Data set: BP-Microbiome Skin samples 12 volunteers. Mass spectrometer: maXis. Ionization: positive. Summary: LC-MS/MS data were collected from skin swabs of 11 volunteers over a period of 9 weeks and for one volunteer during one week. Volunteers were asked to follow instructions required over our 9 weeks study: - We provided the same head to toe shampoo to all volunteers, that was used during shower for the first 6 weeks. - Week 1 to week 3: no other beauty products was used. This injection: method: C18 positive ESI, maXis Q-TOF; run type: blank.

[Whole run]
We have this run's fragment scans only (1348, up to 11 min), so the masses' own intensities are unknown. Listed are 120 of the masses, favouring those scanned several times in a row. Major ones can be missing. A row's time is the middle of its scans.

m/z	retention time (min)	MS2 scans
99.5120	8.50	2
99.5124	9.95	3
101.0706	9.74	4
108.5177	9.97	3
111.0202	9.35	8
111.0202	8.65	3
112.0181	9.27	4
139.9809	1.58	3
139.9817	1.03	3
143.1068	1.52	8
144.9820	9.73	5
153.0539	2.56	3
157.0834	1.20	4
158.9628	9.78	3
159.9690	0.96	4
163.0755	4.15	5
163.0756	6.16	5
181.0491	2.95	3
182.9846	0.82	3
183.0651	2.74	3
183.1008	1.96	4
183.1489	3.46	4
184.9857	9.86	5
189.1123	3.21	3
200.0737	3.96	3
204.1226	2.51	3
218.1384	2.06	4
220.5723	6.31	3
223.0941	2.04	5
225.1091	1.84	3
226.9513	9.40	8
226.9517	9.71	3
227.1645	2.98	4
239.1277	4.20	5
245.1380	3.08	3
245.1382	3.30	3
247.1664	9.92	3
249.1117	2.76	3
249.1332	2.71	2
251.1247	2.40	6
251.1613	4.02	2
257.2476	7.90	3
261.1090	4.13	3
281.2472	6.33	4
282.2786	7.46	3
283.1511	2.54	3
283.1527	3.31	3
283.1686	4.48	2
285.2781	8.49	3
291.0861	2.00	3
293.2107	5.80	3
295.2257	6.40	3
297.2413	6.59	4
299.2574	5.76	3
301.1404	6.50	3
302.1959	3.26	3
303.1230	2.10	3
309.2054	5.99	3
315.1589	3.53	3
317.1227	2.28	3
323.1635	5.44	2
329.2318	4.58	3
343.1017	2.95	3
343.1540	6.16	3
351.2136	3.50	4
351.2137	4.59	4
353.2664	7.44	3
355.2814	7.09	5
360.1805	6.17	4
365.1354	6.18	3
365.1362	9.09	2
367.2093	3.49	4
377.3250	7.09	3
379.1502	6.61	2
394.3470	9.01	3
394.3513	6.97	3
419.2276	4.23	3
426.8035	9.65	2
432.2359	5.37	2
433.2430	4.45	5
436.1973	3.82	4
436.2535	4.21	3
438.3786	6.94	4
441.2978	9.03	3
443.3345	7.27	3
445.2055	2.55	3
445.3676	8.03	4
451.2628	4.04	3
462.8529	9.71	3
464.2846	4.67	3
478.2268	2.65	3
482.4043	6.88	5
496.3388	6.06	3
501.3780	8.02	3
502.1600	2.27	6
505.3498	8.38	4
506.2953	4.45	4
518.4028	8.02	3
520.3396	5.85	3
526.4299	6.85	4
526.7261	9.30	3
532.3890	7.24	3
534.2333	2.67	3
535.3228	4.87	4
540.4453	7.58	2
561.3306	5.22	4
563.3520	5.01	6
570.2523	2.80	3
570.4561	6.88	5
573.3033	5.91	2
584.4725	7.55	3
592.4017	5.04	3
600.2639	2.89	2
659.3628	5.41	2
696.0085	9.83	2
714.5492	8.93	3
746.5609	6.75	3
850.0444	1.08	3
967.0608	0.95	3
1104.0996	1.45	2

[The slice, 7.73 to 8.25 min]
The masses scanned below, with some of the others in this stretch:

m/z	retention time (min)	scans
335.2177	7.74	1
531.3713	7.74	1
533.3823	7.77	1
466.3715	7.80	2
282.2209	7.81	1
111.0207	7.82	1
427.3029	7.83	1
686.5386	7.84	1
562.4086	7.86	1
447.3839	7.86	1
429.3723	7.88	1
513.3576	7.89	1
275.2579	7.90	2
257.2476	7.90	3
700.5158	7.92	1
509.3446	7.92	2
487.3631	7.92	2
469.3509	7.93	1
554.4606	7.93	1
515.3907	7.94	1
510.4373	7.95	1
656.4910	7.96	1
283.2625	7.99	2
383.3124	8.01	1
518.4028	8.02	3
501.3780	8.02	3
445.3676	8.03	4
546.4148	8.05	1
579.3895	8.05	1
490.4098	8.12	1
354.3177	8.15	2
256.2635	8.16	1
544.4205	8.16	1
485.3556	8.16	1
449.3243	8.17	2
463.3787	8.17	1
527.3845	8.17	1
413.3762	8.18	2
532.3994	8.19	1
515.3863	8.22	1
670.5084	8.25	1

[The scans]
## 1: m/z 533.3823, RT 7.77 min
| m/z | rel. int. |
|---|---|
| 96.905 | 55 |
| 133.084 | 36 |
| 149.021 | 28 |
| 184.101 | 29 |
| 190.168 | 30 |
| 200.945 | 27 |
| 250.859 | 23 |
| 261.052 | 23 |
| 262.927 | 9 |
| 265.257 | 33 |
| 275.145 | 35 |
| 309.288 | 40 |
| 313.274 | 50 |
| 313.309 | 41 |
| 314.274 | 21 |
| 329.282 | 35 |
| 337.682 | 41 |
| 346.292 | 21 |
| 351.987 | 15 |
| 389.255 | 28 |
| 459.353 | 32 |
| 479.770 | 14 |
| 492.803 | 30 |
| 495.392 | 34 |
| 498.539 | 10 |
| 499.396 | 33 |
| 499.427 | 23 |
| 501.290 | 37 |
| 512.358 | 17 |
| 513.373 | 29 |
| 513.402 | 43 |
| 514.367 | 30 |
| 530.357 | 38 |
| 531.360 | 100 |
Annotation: Mass differences fit HF to 513.373, H2S to 499.396.

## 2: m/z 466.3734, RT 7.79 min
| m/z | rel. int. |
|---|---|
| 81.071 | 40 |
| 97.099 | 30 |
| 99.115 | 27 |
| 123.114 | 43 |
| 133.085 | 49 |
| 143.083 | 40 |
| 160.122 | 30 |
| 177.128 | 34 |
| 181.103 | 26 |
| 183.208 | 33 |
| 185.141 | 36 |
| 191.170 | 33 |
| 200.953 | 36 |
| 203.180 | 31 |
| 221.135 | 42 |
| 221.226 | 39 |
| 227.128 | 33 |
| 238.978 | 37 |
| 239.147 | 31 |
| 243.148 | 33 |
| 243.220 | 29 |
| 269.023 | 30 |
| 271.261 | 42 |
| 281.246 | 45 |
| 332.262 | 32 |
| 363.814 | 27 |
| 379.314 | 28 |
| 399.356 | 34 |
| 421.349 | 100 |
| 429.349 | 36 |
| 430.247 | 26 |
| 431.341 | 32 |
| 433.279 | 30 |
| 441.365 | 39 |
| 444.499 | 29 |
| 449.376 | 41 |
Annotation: Mass differences fit CH3NO to 421.349. Fragments with one fitting formula: 99.115 C7H15+, 81.071 C6H9+.

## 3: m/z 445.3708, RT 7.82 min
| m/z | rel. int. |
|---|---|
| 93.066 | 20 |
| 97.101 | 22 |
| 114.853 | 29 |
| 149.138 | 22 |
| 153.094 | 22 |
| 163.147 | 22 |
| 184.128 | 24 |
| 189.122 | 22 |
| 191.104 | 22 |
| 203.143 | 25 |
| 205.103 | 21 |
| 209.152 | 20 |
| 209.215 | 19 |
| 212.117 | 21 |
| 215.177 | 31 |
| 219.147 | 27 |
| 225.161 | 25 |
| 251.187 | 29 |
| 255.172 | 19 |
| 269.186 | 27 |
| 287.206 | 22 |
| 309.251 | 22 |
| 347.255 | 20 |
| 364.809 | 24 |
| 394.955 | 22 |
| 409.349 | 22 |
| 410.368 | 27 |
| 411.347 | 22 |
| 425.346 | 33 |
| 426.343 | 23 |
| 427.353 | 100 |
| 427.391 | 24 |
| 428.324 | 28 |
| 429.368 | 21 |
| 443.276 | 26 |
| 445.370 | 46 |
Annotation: Mass differences fit 2 H2O to 409.349. Fragments with one fitting formula: 97.101 C7H13+.

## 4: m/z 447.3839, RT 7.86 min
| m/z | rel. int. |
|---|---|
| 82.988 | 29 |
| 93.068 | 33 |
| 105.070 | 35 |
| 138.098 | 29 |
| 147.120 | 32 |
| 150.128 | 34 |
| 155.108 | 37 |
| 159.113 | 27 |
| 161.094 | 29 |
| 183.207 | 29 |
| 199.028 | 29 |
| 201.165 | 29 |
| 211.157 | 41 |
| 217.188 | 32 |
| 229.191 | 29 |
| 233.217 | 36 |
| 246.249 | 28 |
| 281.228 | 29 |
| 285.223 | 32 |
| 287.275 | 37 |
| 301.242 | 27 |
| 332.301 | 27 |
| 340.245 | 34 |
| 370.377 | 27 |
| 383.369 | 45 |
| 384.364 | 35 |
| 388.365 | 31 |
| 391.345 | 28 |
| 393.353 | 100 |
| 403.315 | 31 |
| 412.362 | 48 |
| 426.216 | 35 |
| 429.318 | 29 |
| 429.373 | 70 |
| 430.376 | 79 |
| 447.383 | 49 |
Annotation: Mass differences fit H2O to 429.373, 3 H2O to 393.353, CH2O2 + H2O to 383.369. Peaks explained: 429.373 C29H49O2+, 393.353 C29H45+, 383.369 C28H47+, 287.275 C21H35+, 155.108 C9H15O2+, 105.070 C8H9+. Tentative composition C29H51O3+. Much of the strong signal is not assigned to this ion.

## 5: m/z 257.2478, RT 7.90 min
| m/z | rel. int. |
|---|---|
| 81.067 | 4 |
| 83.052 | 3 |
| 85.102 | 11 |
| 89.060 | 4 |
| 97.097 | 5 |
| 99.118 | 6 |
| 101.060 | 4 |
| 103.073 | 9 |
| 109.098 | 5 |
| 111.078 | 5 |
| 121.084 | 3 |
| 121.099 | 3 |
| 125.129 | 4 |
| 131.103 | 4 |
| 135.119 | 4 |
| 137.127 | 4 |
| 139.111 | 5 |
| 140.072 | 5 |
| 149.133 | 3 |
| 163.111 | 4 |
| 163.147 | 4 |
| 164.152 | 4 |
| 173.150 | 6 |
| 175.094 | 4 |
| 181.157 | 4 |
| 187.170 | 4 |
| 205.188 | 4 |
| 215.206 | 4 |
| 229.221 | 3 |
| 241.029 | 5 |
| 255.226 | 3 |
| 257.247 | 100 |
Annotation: Fragment formulas: 139.111 C9H15O+, 99.118 C7H15+, 85.102 C6H13+. The ion is C16H33O2+.

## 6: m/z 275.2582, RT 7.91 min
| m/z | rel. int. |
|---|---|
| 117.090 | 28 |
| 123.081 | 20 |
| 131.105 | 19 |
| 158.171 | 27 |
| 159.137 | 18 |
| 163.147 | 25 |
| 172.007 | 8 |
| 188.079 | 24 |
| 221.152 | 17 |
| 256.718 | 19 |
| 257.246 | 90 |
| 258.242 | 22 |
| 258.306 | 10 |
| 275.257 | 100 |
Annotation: Mass differences fit H2O to 257.246. Tentative composition C16H35O3+. This scan alone may not settle the call.

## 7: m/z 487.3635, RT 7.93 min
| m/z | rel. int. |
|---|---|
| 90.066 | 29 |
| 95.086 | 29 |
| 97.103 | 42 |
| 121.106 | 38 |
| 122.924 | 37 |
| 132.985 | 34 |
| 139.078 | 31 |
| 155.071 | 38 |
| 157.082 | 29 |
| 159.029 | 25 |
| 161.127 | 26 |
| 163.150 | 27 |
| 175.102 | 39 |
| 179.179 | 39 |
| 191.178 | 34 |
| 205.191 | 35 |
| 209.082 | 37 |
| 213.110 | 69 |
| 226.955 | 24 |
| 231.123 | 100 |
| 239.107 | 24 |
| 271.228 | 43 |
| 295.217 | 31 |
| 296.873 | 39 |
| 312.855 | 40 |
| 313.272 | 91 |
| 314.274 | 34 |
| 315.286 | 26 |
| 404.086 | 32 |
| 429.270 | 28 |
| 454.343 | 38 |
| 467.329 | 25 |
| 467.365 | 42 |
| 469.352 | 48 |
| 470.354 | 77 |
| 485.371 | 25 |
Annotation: Mass differences fit H2O to 469.352. Fragments with one fitting formula: 95.086 C7H11+.

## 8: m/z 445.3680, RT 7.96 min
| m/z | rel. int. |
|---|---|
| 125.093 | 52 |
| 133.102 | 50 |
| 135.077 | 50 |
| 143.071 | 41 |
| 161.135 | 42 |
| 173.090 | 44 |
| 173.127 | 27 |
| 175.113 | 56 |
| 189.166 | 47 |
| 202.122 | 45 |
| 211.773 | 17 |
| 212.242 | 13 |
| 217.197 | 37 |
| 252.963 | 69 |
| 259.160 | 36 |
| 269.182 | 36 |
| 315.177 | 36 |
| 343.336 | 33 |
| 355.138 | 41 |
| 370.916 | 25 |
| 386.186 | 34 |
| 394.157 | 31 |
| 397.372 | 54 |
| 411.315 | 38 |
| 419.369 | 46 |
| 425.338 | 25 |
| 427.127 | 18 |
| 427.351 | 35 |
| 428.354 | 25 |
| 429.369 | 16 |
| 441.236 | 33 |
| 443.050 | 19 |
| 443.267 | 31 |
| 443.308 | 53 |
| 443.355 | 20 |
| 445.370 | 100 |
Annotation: Peaks explained: 175.113 C12H15O+, 133.102 C10H13+. Tentative composition C29H49O3+. Much of the strong signal is not assigned to this ion.

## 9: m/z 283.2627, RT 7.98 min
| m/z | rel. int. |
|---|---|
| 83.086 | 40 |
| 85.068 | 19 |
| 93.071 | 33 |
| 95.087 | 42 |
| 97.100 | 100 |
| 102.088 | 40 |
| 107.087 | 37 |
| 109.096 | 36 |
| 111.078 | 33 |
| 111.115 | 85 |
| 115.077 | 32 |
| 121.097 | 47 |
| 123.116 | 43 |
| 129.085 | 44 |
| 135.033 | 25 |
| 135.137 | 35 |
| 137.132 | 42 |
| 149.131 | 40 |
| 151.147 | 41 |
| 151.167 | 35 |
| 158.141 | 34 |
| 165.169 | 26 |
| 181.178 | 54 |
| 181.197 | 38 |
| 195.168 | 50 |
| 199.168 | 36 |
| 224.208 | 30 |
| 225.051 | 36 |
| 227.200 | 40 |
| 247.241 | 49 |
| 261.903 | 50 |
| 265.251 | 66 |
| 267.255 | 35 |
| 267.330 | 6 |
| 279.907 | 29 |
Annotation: Mass differences fit H2O to 265.251, 2 H2O to 247.241, C4H8 to 227.200. Ranked ion formulas (unconfirmed): C18H35O2+ 0.91. The first would be C18H34O2 as [M+H]+. If C18H35O2+: fragments: 265.251 C18H33O+, 111.115 C8H15+, 97.100 C7H13+.

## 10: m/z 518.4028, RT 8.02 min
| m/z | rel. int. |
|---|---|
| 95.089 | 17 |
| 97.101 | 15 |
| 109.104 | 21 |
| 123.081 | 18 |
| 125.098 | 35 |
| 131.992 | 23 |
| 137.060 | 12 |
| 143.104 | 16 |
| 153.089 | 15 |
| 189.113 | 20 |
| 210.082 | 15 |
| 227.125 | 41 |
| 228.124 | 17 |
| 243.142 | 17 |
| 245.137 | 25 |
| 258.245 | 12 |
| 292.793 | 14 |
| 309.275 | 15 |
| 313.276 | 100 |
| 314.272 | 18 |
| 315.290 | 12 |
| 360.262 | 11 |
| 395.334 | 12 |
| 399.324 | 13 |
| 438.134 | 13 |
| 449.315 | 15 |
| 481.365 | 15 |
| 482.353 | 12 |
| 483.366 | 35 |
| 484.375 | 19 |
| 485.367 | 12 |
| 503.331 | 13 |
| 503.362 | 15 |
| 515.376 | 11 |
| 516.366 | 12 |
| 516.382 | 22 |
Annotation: Mass differences fit H2O + NH3 to 483.366. The ion is C28H56NO7+. This scan alone may not settle the call. Much of the strong signal is not assigned to this ion.

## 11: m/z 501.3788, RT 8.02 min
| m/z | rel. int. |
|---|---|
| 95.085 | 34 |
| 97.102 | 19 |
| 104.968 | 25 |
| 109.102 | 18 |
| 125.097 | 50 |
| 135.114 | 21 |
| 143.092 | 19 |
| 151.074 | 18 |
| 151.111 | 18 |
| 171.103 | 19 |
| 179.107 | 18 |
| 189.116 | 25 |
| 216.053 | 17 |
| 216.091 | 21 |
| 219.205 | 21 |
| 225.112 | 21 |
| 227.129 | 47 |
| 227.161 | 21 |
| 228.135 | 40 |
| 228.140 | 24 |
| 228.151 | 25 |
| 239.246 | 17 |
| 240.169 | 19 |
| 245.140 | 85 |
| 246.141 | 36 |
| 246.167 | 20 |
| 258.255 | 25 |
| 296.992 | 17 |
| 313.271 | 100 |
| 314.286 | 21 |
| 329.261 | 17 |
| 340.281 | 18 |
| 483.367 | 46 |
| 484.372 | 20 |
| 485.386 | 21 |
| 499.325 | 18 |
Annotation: Mass differences fit H2O to 483.367. Tentative composition C28H53O7+.

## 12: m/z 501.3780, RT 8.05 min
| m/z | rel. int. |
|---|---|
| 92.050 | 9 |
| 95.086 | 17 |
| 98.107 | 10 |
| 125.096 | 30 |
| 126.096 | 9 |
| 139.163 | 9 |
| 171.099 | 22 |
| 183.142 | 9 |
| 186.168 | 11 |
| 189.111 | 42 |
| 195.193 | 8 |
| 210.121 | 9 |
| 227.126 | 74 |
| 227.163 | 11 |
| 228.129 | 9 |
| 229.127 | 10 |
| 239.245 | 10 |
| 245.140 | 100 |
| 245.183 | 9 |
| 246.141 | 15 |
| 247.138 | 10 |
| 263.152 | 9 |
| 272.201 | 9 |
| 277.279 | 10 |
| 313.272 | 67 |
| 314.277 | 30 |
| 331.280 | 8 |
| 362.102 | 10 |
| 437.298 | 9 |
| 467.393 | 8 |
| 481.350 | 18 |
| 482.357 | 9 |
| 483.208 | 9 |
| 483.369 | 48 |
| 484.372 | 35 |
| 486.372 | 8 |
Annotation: Mass differences fit H2O to 483.369. Assigned ions: 245.140 C12H21O5+, 227.126 C12H19O4+. Tentative composition C28H53O7+.

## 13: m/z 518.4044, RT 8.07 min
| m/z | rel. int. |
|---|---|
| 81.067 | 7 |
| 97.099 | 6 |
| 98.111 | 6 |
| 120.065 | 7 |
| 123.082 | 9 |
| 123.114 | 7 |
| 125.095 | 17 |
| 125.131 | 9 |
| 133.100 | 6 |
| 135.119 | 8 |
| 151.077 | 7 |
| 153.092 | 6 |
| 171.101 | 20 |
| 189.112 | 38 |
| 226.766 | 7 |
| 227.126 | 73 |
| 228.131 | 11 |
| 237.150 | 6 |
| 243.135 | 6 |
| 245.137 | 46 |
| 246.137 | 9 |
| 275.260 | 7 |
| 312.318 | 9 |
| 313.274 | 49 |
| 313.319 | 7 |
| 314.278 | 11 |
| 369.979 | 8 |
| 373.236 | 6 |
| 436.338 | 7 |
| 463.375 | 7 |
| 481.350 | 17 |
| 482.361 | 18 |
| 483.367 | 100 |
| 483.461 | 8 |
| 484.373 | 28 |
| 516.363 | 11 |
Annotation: Mass differences fit H2O + NH3 to 483.367. Assigned product ions: 483.367 C28H51O6+, 313.274 C19H37O3+, 245.137 C12H21O5+, 227.126 C12H19O4+, 189.112 C9H17O4+, 171.101 C9H15O3+. Tentative composition C28H56NO7+.

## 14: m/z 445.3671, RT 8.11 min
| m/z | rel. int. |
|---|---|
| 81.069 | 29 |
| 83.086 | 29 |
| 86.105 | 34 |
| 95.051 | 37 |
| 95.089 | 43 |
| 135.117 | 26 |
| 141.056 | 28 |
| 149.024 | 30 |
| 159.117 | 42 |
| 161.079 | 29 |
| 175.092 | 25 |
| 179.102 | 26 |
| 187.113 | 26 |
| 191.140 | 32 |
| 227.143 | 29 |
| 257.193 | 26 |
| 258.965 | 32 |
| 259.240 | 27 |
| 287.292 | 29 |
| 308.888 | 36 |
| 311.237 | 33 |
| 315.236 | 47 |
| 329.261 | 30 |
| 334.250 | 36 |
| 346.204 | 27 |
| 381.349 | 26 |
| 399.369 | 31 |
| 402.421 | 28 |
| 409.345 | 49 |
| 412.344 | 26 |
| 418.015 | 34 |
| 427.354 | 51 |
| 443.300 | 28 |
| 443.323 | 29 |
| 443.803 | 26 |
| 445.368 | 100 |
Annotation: Mass differences fit H2O to 427.354, 2 H2O to 409.345, CH2O2 + H2O to 381.349. Fragments: 427.354 C29H47O2+, 409.345 C29H45O+. Tentative composition C29H49O3+. Much of the strong signal is not assigned to this ion.

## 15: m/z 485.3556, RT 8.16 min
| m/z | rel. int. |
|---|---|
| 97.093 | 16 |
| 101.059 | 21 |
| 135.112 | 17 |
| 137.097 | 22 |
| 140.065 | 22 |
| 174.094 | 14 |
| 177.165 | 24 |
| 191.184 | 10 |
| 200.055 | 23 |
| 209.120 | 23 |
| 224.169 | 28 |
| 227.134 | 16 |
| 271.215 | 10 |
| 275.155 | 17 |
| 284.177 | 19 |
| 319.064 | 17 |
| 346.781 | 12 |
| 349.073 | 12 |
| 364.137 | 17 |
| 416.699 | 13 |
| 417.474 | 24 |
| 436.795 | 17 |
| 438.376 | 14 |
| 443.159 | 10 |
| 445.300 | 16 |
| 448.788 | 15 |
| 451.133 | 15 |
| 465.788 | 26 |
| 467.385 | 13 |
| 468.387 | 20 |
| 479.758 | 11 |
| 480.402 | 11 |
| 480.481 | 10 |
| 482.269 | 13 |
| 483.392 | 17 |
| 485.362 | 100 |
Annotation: Tentative composition C29H50NaO4+. Another ion of the same compound would help confirm this. Much of the strong signal is not assigned to this ion.

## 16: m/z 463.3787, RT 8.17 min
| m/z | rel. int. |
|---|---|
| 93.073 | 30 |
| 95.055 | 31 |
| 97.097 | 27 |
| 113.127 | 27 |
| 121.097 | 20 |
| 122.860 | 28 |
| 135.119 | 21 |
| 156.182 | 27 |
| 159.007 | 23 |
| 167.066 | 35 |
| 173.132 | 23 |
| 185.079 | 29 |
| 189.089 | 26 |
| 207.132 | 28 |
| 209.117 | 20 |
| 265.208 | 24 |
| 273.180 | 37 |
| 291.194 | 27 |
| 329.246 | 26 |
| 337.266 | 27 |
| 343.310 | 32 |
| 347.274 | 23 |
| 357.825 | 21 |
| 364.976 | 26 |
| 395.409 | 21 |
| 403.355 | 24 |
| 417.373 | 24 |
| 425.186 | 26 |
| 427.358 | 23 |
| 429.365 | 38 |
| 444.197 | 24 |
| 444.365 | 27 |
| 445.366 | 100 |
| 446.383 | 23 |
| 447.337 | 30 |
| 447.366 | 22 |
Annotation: Mass differences fit H2O to 445.366, 2 H2O to 427.358, CH2O2 to 417.373, C2H4O2 to 403.355. Peaks explained: 445.366 C29H49O3+, 291.194 C18H27O3+. Tentative composition C29H51O4+. Much of the strong signal is not assigned to this ion.

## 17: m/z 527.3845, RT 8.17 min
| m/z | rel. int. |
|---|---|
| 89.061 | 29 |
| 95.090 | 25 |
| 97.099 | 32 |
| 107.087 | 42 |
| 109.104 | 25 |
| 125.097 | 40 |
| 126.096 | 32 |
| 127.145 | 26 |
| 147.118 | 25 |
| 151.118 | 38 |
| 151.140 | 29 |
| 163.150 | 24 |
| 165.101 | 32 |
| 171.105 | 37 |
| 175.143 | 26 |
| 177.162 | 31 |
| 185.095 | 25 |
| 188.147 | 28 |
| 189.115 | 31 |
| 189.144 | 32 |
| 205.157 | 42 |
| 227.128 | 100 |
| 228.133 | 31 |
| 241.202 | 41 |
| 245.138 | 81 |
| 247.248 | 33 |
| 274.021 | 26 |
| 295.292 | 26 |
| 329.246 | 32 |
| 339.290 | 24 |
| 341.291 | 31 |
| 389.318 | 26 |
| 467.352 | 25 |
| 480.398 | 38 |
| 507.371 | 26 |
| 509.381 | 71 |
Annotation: Fragments with one fitting formula: 147.118 C11H15+, 125.097 C8H13O+, 89.061 C4H9O2+. Possible markers: 89.061 (polyethylene glycol unit).

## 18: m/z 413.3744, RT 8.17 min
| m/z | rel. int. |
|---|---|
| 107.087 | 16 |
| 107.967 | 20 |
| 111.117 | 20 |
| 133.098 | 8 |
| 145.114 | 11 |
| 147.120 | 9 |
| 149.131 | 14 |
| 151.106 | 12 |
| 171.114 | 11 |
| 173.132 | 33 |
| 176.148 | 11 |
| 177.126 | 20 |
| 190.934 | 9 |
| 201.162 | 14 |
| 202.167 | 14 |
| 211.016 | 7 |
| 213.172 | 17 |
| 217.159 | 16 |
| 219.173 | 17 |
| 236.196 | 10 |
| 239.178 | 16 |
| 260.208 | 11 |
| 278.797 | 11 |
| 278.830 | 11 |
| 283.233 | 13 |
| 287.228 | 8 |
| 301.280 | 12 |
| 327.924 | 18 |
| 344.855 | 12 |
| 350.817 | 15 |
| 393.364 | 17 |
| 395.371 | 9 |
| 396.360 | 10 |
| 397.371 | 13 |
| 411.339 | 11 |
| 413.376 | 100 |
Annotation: The ion is C29H49O+. This scan alone may not settle the call. Much of the strong signal is not assigned to this ion.

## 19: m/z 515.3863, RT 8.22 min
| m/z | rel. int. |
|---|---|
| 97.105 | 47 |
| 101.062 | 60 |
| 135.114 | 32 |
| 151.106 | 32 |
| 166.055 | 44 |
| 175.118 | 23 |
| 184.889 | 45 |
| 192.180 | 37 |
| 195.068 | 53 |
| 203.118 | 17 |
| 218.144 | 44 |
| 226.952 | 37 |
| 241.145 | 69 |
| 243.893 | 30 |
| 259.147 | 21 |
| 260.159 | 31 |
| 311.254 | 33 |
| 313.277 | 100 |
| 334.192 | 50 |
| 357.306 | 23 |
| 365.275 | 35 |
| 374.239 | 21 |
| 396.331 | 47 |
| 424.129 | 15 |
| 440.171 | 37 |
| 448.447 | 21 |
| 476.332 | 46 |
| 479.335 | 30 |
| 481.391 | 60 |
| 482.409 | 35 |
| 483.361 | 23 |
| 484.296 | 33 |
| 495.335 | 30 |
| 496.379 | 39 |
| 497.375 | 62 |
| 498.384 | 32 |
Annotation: Mass differences fit H2O to 497.375, CH4O to 483.361.

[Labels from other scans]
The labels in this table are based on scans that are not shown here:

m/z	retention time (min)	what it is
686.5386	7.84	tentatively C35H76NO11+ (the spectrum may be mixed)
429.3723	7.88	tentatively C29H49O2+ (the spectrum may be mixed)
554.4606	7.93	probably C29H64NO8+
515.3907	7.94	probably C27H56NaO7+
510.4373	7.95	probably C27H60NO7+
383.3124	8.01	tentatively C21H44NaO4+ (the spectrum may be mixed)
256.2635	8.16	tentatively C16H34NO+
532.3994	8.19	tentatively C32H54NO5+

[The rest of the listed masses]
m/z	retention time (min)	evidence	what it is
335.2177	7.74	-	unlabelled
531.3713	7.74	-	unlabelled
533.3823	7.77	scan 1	unlabelled
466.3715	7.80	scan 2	unlabelled
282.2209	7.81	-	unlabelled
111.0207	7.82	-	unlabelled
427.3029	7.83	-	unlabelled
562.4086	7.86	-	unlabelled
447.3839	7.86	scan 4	tentatively C29H51O3+ (the spectrum may be mixed)
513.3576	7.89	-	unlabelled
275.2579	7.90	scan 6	tentatively C16H35O3+
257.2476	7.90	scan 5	probably C16H33O2+
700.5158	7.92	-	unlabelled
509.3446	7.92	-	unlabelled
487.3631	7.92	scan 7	unlabelled
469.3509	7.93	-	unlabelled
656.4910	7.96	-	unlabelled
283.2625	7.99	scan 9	unlabelled
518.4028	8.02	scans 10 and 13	probably C28H56NO7+ (the spectrum may be mixed)
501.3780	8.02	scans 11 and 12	tentatively C28H53O7+
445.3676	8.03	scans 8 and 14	tentatively C29H49O3+ (the spectrum may be mixed)
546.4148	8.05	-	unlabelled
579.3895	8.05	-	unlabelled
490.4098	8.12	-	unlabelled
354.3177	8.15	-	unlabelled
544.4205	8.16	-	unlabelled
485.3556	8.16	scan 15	tentatively C29H50NaO4+ (the spectrum may be mixed)
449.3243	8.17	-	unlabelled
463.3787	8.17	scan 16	tentatively C29H51O4+ (the spectrum may be mixed)
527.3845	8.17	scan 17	unlabelled
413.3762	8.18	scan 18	probably C29H49O+ (the spectrum may be mixed)
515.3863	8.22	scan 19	unlabelled
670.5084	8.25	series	probably an ethoxylated polymer, in a series 44.026 Da apart in neutral mass